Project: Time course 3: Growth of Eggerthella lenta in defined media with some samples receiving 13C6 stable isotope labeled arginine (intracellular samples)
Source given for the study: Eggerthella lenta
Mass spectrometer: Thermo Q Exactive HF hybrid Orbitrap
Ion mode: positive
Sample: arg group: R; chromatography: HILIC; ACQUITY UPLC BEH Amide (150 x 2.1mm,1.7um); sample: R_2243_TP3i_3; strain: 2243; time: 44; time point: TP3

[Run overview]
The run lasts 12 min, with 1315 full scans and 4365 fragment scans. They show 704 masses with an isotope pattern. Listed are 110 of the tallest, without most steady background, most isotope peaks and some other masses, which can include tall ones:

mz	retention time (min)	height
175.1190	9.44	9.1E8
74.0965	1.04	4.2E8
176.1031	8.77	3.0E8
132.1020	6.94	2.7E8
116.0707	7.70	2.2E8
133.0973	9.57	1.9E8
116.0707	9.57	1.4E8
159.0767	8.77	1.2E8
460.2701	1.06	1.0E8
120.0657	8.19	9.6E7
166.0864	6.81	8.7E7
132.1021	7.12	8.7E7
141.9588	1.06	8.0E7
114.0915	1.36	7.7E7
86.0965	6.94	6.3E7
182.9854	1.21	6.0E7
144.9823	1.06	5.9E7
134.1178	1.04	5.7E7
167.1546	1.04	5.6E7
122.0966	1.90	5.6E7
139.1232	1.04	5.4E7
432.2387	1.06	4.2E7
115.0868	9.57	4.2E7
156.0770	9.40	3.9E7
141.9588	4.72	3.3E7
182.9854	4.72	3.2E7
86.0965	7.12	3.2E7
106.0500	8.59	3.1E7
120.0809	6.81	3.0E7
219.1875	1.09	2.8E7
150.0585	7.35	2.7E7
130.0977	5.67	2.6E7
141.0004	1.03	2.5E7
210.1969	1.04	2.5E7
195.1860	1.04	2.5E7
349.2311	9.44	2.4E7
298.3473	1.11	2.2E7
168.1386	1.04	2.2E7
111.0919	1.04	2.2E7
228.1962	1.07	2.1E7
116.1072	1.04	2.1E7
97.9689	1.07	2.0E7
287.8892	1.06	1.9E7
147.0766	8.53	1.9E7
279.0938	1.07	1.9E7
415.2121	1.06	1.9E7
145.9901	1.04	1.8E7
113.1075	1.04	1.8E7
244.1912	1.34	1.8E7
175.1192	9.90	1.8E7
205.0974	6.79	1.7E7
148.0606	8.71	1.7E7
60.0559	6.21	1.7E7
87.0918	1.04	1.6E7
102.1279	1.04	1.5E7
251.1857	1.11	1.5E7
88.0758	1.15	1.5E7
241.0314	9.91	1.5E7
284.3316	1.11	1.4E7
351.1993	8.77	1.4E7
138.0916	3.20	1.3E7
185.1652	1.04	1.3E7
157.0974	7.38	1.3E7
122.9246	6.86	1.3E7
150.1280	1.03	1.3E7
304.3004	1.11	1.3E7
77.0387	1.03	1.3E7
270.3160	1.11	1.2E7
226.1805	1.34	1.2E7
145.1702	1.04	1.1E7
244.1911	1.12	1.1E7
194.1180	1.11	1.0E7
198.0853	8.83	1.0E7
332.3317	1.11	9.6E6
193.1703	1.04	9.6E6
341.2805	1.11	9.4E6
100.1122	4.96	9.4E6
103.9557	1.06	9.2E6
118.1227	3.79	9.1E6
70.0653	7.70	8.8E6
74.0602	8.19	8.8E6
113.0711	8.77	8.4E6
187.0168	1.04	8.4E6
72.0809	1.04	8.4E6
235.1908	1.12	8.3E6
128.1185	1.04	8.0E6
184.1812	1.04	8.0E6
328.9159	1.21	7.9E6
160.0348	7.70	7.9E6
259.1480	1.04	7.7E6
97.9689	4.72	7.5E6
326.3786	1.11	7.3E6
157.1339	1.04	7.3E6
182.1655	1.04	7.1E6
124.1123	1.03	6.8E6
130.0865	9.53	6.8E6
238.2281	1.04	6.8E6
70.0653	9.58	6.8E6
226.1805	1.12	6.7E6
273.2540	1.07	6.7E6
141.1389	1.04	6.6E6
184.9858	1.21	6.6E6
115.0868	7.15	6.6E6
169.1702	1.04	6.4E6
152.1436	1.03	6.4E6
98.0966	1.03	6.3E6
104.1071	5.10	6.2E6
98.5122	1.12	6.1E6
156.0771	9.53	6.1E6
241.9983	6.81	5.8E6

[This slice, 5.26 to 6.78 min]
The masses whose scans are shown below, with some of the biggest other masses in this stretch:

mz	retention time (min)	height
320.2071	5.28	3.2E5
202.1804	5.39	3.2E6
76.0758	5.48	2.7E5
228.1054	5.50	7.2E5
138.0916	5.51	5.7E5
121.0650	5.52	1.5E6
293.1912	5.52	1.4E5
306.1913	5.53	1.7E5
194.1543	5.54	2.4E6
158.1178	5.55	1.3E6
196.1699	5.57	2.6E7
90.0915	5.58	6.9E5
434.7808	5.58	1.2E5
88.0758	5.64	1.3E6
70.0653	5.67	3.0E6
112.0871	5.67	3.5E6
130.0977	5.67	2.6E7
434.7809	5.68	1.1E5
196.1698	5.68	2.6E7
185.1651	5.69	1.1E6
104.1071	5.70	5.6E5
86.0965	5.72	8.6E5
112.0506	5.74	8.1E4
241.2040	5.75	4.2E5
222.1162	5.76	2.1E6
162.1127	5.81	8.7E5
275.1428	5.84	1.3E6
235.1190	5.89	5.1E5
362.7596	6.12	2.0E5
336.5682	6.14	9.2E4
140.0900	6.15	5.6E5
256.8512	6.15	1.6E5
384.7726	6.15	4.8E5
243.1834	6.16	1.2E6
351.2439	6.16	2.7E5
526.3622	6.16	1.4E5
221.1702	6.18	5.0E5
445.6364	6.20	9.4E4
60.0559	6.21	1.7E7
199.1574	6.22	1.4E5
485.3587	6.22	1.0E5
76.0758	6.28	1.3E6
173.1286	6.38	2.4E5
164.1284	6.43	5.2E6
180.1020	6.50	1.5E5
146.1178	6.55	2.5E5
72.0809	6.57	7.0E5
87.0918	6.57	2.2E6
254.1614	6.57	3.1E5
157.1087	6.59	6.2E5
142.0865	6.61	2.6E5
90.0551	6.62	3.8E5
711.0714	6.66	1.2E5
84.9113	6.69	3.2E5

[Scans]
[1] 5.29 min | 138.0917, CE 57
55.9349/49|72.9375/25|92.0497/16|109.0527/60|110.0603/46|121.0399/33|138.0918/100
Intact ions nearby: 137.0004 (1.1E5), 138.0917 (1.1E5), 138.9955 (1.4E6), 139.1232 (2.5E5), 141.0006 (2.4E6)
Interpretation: Likely formula C8H11NO ([M+H]+, ion C8H12NO+). Confidence 0.97.
Peak formulas, by exact mass:
- 92.0497: C6H6N+ loss of C2H6O
- 109.0527: C6H7NO+•
- 110.0603: C6H8NO+ loss of C2H4
- 138.0918: C8H12NO+ (precursor)

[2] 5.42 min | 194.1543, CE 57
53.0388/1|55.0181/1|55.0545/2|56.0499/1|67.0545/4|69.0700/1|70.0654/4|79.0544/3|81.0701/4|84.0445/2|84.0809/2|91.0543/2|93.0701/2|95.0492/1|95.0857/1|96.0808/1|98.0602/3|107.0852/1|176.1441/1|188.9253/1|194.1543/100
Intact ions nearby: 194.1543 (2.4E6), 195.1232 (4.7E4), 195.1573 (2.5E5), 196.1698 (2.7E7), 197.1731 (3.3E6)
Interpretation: Likely formula C12H19NO ([M+H]+, ion C12H20NO+). Confidence 0.86.
Peak formulas, by exact mass:
- 53.0388: C4H5+
- 55.0181: C3H3O+
- 55.0545: C4H7+
- 56.0499: C3H6N+
- 67.0545: C5H7+
- 69.0700: C5H9+
- 70.0654: C4H8N+
- 79.0544: C6H7+
- 81.0701: C6H9+
- 84.0445: C4H6NO+
- 84.0809: C5H10N+
- 91.0543: C7H7+
- 93.0701: C7H9+
- 95.0492: C6H7O+ loss of C6H13N
- 95.0857: C7H11+ loss of C5H9NO
- 96.0808: C6H10N+ loss of C6H10O
- 98.0602: C5H8NO+ loss of C7H12
- 107.0852: C8H11+ loss of C4H9NO
- 176.1441: C12H18N+ loss of H2O
- 194.1543: C12H20NO+ (precursor)
Structure candidates for C12H19NO [M+H]+, most likely first:
- 1-azatricyclo[7.3.1.05,13]tridecan-2-one, O=C1CCC2CCCC3CCCN1C32: 0.15
- 4-methyl-9-azatricyclo[7.3.0.03,5]dodecan-8-one, CC1C2CCC(=O)N3CCCC3CC12: 0.06
- C=CCC1CCCC(=O)N2CCCC12: 0.05
- none of these: 0.74

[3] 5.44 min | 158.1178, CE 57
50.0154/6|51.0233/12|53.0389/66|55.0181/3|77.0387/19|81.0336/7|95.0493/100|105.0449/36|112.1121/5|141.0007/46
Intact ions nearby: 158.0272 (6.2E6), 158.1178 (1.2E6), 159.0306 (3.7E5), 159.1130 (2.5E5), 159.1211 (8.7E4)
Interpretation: The ion is C8H16NO2+. Confidence 0.98.
Peak formulas, by exact mass:
- 51.0233: C4H3+
- 53.0389: C4H5+
- 77.0387: C6H5+
- 81.0336: C5H5O+
- 95.0493: C6H7O+
- 112.1121: C7H14N+ loss of CH2O2

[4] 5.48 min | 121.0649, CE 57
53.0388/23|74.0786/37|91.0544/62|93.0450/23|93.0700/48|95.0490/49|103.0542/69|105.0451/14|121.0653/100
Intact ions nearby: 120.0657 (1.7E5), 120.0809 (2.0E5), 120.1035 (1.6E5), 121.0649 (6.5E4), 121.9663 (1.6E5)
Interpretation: The ion is C8H9O+. Confidence 1.00.
Peak formulas, by exact mass:
- 53.0388: C4H5+ loss of C4H4O
- 91.0544: C7H7+ loss of CH2O
- 93.0700: C7H9+ loss of CO
- 95.0490: C6H7O+ loss of C2H2
- 103.0542: C8H7+ loss of H2O
- 121.0653: C8H9O+ (precursor)

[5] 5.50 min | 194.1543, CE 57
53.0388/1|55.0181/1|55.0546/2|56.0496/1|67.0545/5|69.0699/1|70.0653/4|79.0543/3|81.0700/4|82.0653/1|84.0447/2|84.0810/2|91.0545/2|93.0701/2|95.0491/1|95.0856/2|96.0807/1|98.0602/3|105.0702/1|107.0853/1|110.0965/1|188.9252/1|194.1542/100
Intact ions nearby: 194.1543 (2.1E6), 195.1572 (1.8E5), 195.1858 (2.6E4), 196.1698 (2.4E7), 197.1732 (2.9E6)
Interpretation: Likely formula C12H19NO ([M+H]+, ion C12H20NO+). Confidence 0.86.
Peak formulas, by exact mass:
- 53.0388: C4H5+
- 55.0181: C3H3O+
- 55.0546: C4H7+
- 56.0496: C3H6N+
- 67.0545: C5H7+
- 69.0699: C5H9+
- 70.0653: C4H8N+
- 79.0543: C6H7+
- 81.0700: C6H9+
- 82.0653: C5H8N+
- 84.0447: C4H6NO+
- 84.0810: C5H10N+
- 91.0545: C7H7+
- 93.0701: C7H9+
- 95.0491: C6H7O+ loss of C6H13N
- 95.0856: C7H11+ loss of C5H9NO
- 96.0807: C6H10N+ loss of C6H10O
- 98.0602: C5H8NO+ loss of C7H12
- 105.0702: C8H9+ loss of C4H11NO
- 107.0853: C8H11+ loss of C4H9NO
- 110.0965: C7H12N+ loss of C5H8O
- 194.1542: C12H20NO+ (precursor)
Structure candidates for C12H19NO [M+H]+, most likely first:
- 1-azatricyclo[7.3.1.05,13]tridecan-2-one, O=C1CCC2CCCC3CCCN1C32: 0.15
- 4-methyl-9-azatricyclo[7.3.0.03,5]dodecan-8-one, CC1C2CCC(=O)N3CCCC3CC12: 0.06
- C=CCC1CCCC(=O)N2CCCC12: 0.05
- none of these: 0.74

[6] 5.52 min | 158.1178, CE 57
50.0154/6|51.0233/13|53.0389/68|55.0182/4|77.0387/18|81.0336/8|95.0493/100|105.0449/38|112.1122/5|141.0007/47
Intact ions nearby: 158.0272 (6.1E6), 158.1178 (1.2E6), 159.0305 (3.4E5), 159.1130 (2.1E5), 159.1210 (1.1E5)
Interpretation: The ion is C8H16NO2+. Confidence 0.98.
Peak formulas, by exact mass:
- 51.0233: C4H3+
- 53.0389: C4H5+
- 77.0387: C6H5+
- 81.0336: C5H5O+
- 95.0493: C6H7O+
- 112.1122: C7H14N+ loss of CH2O2

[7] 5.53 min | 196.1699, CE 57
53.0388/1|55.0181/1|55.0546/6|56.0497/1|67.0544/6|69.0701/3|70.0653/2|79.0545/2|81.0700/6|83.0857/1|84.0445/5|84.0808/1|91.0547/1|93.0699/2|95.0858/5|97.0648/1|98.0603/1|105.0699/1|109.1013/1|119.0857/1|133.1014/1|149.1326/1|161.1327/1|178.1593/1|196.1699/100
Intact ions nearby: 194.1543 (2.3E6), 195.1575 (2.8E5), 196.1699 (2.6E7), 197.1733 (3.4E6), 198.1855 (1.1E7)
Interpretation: Likely formula C12H21NO ([M+H]+, ion C12H22NO+). Confidence 0.74.
Peak formulas, by exact mass:
- 53.0388: C4H5+
- 55.0181: C3H3O+
- 55.0546: C4H7+
- 56.0497: C3H6N+
- 67.0544: C5H7+
- 69.0701: C5H9+
- 70.0653: C4H8N+
- 79.0545: C6H7+
- 81.0700: C6H9+
- 83.0857: C6H11+
- 84.0445: C4H6NO+
- 84.0808: C5H10N+
- 91.0547: C7H7+
- 93.0699: C7H9+
- 95.0858: C7H11+
- 97.0648: C6H9O+ loss of C6H13N
- 98.0603: C5H8NO+ loss of C7H14
- 105.0699: C8H9+
- 109.1013: C8H13+ loss of C4H9NO
- 119.0857: C9H11+
- 133.1014: C10H13+
- 149.1326: C11H17+ loss of CH5NO
- 161.1327: C12H17+ loss of H2O + NH3
- 178.1593: C12H20N+ loss of H2O
- 196.1699: C12H22NO+ (precursor)
Structure candidates for C12H21NO [M+H]+, most likely first:
- 5-[(E)-oct-1-enyl]pyrrolidin-2-one, CCCCCCC=CC1CCC(=O)N1: 0.16
- none of these: 0.84

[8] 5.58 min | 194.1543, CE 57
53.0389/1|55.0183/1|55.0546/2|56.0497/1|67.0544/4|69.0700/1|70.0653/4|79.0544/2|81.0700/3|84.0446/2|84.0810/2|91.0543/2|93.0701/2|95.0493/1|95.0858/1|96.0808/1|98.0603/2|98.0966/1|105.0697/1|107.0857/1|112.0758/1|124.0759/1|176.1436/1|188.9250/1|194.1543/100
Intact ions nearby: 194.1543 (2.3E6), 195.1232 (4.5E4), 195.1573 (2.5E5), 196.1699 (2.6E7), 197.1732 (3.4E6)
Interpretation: Likely formula C12H19NO ([M+H]+, ion C12H20NO+). Confidence 0.86.
Peak formulas, by exact mass:
- 53.0389: C4H5+
- 55.0183: C3H3O+
- 55.0546: C4H7+
- 56.0497: C3H6N+
- 67.0544: C5H7+
- 69.0700: C5H9+
- 70.0653: C4H8N+
- 79.0544: C6H7+
- 81.0700: C6H9+
- 84.0446: C4H6NO+
- 84.0810: C5H10N+
- 91.0543: C7H7+
- 93.0701: C7H9+
- 95.0493: C6H7O+ loss of C6H13N
- 95.0858: C7H11+ loss of C5H9NO
- 96.0808: C6H10N+ loss of C6H10O
- 98.0603: C5H8NO+ loss of C7H12
- 98.0966: C6H12N+ loss of C6H8O
- 105.0697: C8H9+ loss of C4H11NO
- 107.0857: C8H11+ loss of C4H9NO
- 112.0758: C6H10NO+ loss of C6H10
- 124.0759: C7H10NO+ loss of C5H10
- 176.1436: C12H18N+ loss of H2O
- 194.1543: C12H20NO+ (precursor)
Structure candidates for C12H19NO [M+H]+, most likely first:
- 1-azatricyclo[7.3.1.05,13]tridecan-2-one, O=C1CCC2CCCC3CCCN1C32: 0.15
- 4-methyl-9-azatricyclo[7.3.0.03,5]dodecan-8-one, CC1C2CCC(=O)N3CCCC3CC12: 0.06
- C=CCC1CCCC(=O)N2CCCC12: 0.05
- none of these: 0.74

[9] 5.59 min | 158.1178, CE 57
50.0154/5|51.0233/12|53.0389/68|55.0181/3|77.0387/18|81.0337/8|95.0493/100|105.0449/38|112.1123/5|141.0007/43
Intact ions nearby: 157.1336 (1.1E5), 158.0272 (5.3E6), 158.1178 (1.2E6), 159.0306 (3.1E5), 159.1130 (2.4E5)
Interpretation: The ion is C8H16NO2+. Confidence 0.98.
Peak formulas, by exact mass:
- 51.0233: C4H3+
- 53.0389: C4H5+
- 77.0387: C6H5+
- 81.0337: C5H5O+
- 95.0493: C6H7O+
- 112.1123: C7H14N+ loss of CH2O2

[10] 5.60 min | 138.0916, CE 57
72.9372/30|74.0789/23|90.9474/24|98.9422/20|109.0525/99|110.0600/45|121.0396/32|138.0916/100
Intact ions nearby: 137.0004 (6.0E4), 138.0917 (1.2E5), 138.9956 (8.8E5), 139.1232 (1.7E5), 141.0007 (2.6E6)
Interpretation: Likely formula C8H11NO ([M+H]+, ion C8H12NO+). Confidence 0.91.
Peak formulas, by exact mass:
- 109.0525: C6H7NO+•
- 110.0600: C6H8NO+ loss of C2H4
- 138.0916: C8H12NO+ (precursor)
Structure candidates for C8H11NO [M+H]+, most likely first:
- 4-(ethylamino)phenol, CCNc1ccc(O)cc1: 0.21
- none of these: 0.79

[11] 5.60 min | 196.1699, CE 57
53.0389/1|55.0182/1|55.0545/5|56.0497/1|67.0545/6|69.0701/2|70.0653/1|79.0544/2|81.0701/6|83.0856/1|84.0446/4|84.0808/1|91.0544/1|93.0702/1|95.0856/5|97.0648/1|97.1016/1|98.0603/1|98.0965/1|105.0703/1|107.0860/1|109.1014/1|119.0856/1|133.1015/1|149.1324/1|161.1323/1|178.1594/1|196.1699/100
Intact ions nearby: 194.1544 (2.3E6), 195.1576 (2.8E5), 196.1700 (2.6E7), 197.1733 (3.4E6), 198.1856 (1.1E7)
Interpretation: Likely formula C12H21NO ([M+H]+, ion C12H22NO+). Confidence 0.74.
Peak formulas, by exact mass:
- 53.0389: C4H5+
- 55.0182: C3H3O+
- 55.0545: C4H7+
- 56.0497: C3H6N+
- 67.0545: C5H7+
- 69.0701: C5H9+
- 70.0653: C4H8N+
- 79.0544: C6H7+
- 81.0701: C6H9+
- 83.0856: C6H11+
- 84.0446: C4H6NO+
- 84.0808: C5H10N+
- 91.0544: C7H7+
- 93.0702: C7H9+
- 95.0856: C7H11+
- 97.0648: C6H9O+ loss of C6H13N
- 97.1016: C7H13+ loss of C5H9NO
- 98.0603: C5H8NO+ loss of C7H14
- 98.0965: C6H12N+ loss of C6H10O
- 105.0703: C8H9+
- 107.0860: C8H11+ loss of C4H11NO
- 109.1014: C8H13+ loss of C4H9NO
- 119.0856: C9H11+
- 133.1015: C10H13+
- 149.1324: C11H17+ loss of CH5NO
- 161.1323: C12H17+ loss of H2O + NH3
- 178.1594: C12H20N+ loss of H2O
- 196.1699: C12H22NO+ (precursor)
Structure candidates for C12H21NO [M+H]+, most likely first:
- 5-[(E)-oct-1-enyl]pyrrolidin-2-one, CCCCCCC=CC1CCC(=O)N1: 0.16
- none of these: 0.84

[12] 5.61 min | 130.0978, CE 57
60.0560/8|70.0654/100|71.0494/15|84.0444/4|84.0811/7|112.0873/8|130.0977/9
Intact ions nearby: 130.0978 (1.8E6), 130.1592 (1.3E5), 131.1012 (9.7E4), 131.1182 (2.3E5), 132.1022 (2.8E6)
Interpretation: Likely formula C5H11N3O ([M+H]+, ion C5H12N3O+). Confidence 0.88.
Peak formulas, by exact mass:
- 70.0654: C4H8N+ loss of CH4N2O
- 71.0494: C4H7O+ loss of CH5N3
- 84.0444: C4H6NO+ loss of CH6N2
- 112.0873: C5H10N3+ loss of H2O
- 130.0977: C5H12N3O+ (precursor)
Structure candidates for C5H11N3O [M+H]+, most likely first:
- 4-guanidinobutanal, N=C(N)NCCCC=O: 0.26
- 2-hydroxypyrrolidine-1-carboximidamide, N=C(N)N1CCCC1O: 0.15
- none of these: 0.59

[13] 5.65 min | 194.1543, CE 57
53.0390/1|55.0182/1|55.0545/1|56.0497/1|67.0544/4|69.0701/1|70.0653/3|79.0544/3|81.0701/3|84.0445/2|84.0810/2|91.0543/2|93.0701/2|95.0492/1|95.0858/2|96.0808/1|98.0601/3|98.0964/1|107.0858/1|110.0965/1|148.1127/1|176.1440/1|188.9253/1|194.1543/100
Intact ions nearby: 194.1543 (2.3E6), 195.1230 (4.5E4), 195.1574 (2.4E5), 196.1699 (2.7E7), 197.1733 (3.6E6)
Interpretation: Likely formula C12H19NO ([M+H]+, ion C12H20NO+). Confidence 0.86.
Peak formulas, by exact mass:
- 53.0390: C4H5+
- 55.0182: C3H3O+
- 55.0545: C4H7+
- 56.0497: C3H6N+
- 67.0544: C5H7+
- 69.0701: C5H9+
- 70.0653: C4H8N+
- 79.0544: C6H7+
- 81.0701: C6H9+
- 84.0445: C4H6NO+
- 84.0810: C5H10N+
- 91.0543: C7H7+
- 93.0701: C7H9+
- 95.0492: C6H7O+ loss of C6H13N
- 95.0858: C7H11+ loss of C5H9NO
- 96.0808: C6H10N+ loss of C6H10O
- 98.0601: C5H8NO+ loss of C7H12
- 98.0964: C6H12N+ loss of C6H8O
- 107.0858: C8H11+ loss of C4H9NO
- 110.0965: C7H12N+ loss of C5H8O
- 148.1127: C10H14N+ loss of C2H6O
- 176.1440: C12H18N+ loss of H2O
- 194.1543: C12H20NO+ (precursor)
Structure candidates for C12H19NO [M+H]+, most likely first:
- 1-azatricyclo[7.3.1.05,13]tridecan-2-one, O=C1CCC2CCCC3CCCN1C32: 0.15
- 4-methyl-9-azatricyclo[7.3.0.03,5]dodecan-8-one, CC1C2CCC(=O)N3CCCC3CC12: 0.06
- C=CCC1CCCC(=O)N2CCCC12: 0.05
- none of these: 0.74

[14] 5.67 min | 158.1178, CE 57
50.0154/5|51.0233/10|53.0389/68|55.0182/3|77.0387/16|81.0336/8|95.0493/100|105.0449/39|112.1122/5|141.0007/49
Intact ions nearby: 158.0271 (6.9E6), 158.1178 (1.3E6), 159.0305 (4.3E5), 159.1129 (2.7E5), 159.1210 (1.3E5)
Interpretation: The ion is C8H16NO2+. Confidence 0.98.
Peak formulas, by exact mass:
- 51.0233: C4H3+
- 53.0389: C4H5+
- 77.0387: C6H5+
- 81.0336: C5H5O+
- 95.0493: C6H7O+
- 112.1122: C7H14N+ loss of CH2O2

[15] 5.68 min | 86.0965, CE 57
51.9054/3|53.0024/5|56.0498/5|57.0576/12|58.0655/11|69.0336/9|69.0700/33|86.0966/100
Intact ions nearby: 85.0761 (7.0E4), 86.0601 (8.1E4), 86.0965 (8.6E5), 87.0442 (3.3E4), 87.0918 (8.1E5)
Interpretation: The ion is C5H12N+. Confidence 1.00.
Peak formulas, by exact mass:
- 56.0498: C3H6N+ loss of C2H6
- 58.0655: C3H8N+ loss of C2H4
- 69.0700: C5H9+ loss of NH3
- 86.0966: C5H12N+ (precursor)

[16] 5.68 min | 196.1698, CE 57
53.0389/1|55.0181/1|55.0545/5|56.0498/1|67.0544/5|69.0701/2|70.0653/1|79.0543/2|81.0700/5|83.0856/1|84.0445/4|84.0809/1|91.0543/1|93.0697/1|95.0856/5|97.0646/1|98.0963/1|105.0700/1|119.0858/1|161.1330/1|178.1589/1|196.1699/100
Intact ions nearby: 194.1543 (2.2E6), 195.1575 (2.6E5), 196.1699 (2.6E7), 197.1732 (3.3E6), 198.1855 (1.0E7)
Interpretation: Likely formula C12H21NO ([M+H]+, ion C12H22NO+). Confidence 0.75.
Peak formulas, by exact mass:
- 53.0389: C4H5+
- 55.0181: C3H3O+
- 55.0545: C4H7+
- 56.0498: C3H6N+
- 67.0544: C5H7+
- 69.0701: C5H9+
- 70.0653: C4H8N+
- 79.0543: C6H7+
- 81.0700: C6H9+
- 83.0856: C6H11+
- 84.0445: C4H6NO+
- 84.0809: C5H10N+
- 91.0543: C7H7+
- 93.0697: C7H9+
- 95.0856: C7H11+
- 97.0646: C6H9O+ loss of C6H13N
- 98.0963: C6H12N+ loss of C6H10O
- 105.0700: C8H9+
- 119.0858: C9H11+
- 161.1330: C12H17+ loss of H2O + NH3
- 178.1589: C12H20N+ loss of H2O
- 196.1699: C12H22NO+ (precursor)
Structure candidates for C12H21NO [M+H]+, most likely first:
- 5-[(E)-oct-1-enyl]pyrrolidin-2-one, CCCCCCC=CC1CCC(=O)N1: 0.16
- none of these: 0.84

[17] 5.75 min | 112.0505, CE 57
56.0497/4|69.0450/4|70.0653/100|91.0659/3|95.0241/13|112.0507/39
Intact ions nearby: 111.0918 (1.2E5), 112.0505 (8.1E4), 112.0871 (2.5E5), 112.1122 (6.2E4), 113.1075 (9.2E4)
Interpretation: Likely formula C4H5N3O ([M+H]+, ion C4H6N3O+). Much of the strong signal is not assigned to this ion. The spectrum may be mixed.

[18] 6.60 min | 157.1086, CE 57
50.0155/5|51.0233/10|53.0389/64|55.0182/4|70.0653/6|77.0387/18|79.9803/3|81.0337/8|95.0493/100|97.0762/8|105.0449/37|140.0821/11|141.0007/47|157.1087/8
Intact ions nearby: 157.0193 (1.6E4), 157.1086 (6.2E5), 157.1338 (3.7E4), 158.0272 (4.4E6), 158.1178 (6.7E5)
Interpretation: Ion formula probably C6H13N4O+.

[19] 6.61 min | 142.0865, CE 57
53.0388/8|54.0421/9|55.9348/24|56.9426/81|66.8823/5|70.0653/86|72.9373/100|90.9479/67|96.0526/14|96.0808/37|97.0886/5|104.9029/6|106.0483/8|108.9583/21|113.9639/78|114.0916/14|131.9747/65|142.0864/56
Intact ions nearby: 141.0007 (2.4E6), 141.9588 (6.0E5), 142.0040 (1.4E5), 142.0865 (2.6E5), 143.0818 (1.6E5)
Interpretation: Ion formula probably C7H12NO2+. Much of the strong signal is not assigned to this ion. The spectrum may be mixed.

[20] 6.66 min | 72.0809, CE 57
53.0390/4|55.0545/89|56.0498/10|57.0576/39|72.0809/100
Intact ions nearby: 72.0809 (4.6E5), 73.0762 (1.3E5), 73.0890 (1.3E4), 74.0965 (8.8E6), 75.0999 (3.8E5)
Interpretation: Likely formula C4H9N ([M+H]+, ion C4H10N+). Confidence 0.91.
Peak formulas, by exact mass:
- 55.0545: C4H7+ loss of NH3
- 56.0498: C3H6N+ loss of CH4
- 72.0809: C4H10N+ (precursor)
Structure candidates, most likely first:
- Pyrrolidine, C1CCNC1 as [M+H]+: 0.42
- 1-amino-2-methylpropan-2-ol, CC(C)(O)CN as [M+H-H2O]+: 0.05
- none of these: 0.53

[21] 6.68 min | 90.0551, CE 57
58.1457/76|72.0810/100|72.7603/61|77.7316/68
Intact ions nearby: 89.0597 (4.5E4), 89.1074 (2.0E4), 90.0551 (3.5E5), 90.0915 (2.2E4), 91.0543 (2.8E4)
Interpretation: The ion is C3H8NO2+. A better scan would help confirm this. Much of the strong signal is not assigned to this ion.

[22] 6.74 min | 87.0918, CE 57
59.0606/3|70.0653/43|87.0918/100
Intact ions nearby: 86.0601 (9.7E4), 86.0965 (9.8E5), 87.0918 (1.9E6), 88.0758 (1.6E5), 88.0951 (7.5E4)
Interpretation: Likely formula C4H10N2 ([M+H]+, ion C4H11N2+). Confidence 0.84.
Peak formulas, by exact mass:
- 59.0606: C2H7N2+ loss of C2H4
- 70.0653: C4H8N+ loss of NH3
- 87.0918: C4H11N2+ (precursor)
Structure candidates for C4H10N2 [M+H]+, most likely first:
- 3-iminobutan-2-amine, CC(=N)C(C)N: 0.07
- 2-methylcyclopropane-1,1-diamine, CC1CC1(N)N: 0.03
- none of these: 0.90

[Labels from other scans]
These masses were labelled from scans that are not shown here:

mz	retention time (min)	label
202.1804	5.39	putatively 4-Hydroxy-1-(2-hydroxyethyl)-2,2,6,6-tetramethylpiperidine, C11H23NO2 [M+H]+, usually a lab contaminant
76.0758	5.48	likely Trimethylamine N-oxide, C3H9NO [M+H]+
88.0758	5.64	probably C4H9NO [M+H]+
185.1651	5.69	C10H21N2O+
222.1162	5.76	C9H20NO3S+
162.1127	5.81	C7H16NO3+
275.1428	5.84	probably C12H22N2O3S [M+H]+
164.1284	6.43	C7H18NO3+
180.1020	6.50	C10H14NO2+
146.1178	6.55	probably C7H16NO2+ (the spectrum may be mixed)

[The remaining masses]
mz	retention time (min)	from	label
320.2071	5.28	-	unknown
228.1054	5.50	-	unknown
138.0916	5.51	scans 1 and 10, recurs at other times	probably C8H11NO [M+H]+ (perhaps background, or a peak's tail)
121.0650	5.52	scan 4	C8H9O+
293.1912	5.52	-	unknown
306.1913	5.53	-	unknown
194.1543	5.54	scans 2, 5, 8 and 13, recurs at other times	probably C12H19NO [M+H]+ (perhaps background, or a peak's tail)
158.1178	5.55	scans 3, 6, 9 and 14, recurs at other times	C8H16NO2+ (perhaps background, or a peak's tail)
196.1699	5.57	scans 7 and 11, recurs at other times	probably C12H21NO [M+H]+ (perhaps background, or a peak's tail)
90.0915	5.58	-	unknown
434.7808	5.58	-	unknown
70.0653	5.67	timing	probably an in-source fragment of the molecule that gives 130.0977 (C5H11N3O)
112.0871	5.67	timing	probably [M+H-H2O]+ of the molecule that gives 130.0977 (C5H11N3O)
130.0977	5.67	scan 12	probably C5H11N3O [M+H]+
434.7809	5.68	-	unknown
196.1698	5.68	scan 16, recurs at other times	probably C12H21NO [M+H]+ (perhaps background, or a peak's tail)
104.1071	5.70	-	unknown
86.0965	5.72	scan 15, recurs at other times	C5H12N+ (perhaps background, or a peak's tail)
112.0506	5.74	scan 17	probably C4H5N3O [M+H]+ (the spectrum may be mixed)
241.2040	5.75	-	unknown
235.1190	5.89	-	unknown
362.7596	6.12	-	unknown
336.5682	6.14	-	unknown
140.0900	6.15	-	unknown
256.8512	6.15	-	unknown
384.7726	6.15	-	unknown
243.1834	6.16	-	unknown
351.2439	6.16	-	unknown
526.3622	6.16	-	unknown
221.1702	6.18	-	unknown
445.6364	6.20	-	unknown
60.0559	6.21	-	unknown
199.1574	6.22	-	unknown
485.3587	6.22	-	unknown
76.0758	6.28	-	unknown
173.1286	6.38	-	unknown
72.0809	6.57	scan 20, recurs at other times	probably C4H9N [M+H]+ (perhaps background, or a peak's tail)
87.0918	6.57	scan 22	probably C4H10N2 [M+H]+
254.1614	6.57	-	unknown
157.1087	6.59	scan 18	tentatively C6H13N4O+
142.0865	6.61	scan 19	tentatively C7H12NO2+ (the spectrum may be mixed)
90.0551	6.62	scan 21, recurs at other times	probably C3H8NO2+ (the spectrum may be mixed) (perhaps background, or a peak's tail)
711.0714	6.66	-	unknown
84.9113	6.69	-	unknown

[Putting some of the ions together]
- At 5.67 min, 3 masses probably come from one molecule, C5H11N3O: 130.0977 [M+H]+, 112.0871 [M+H-H2O]+ and 70.0653 fragment.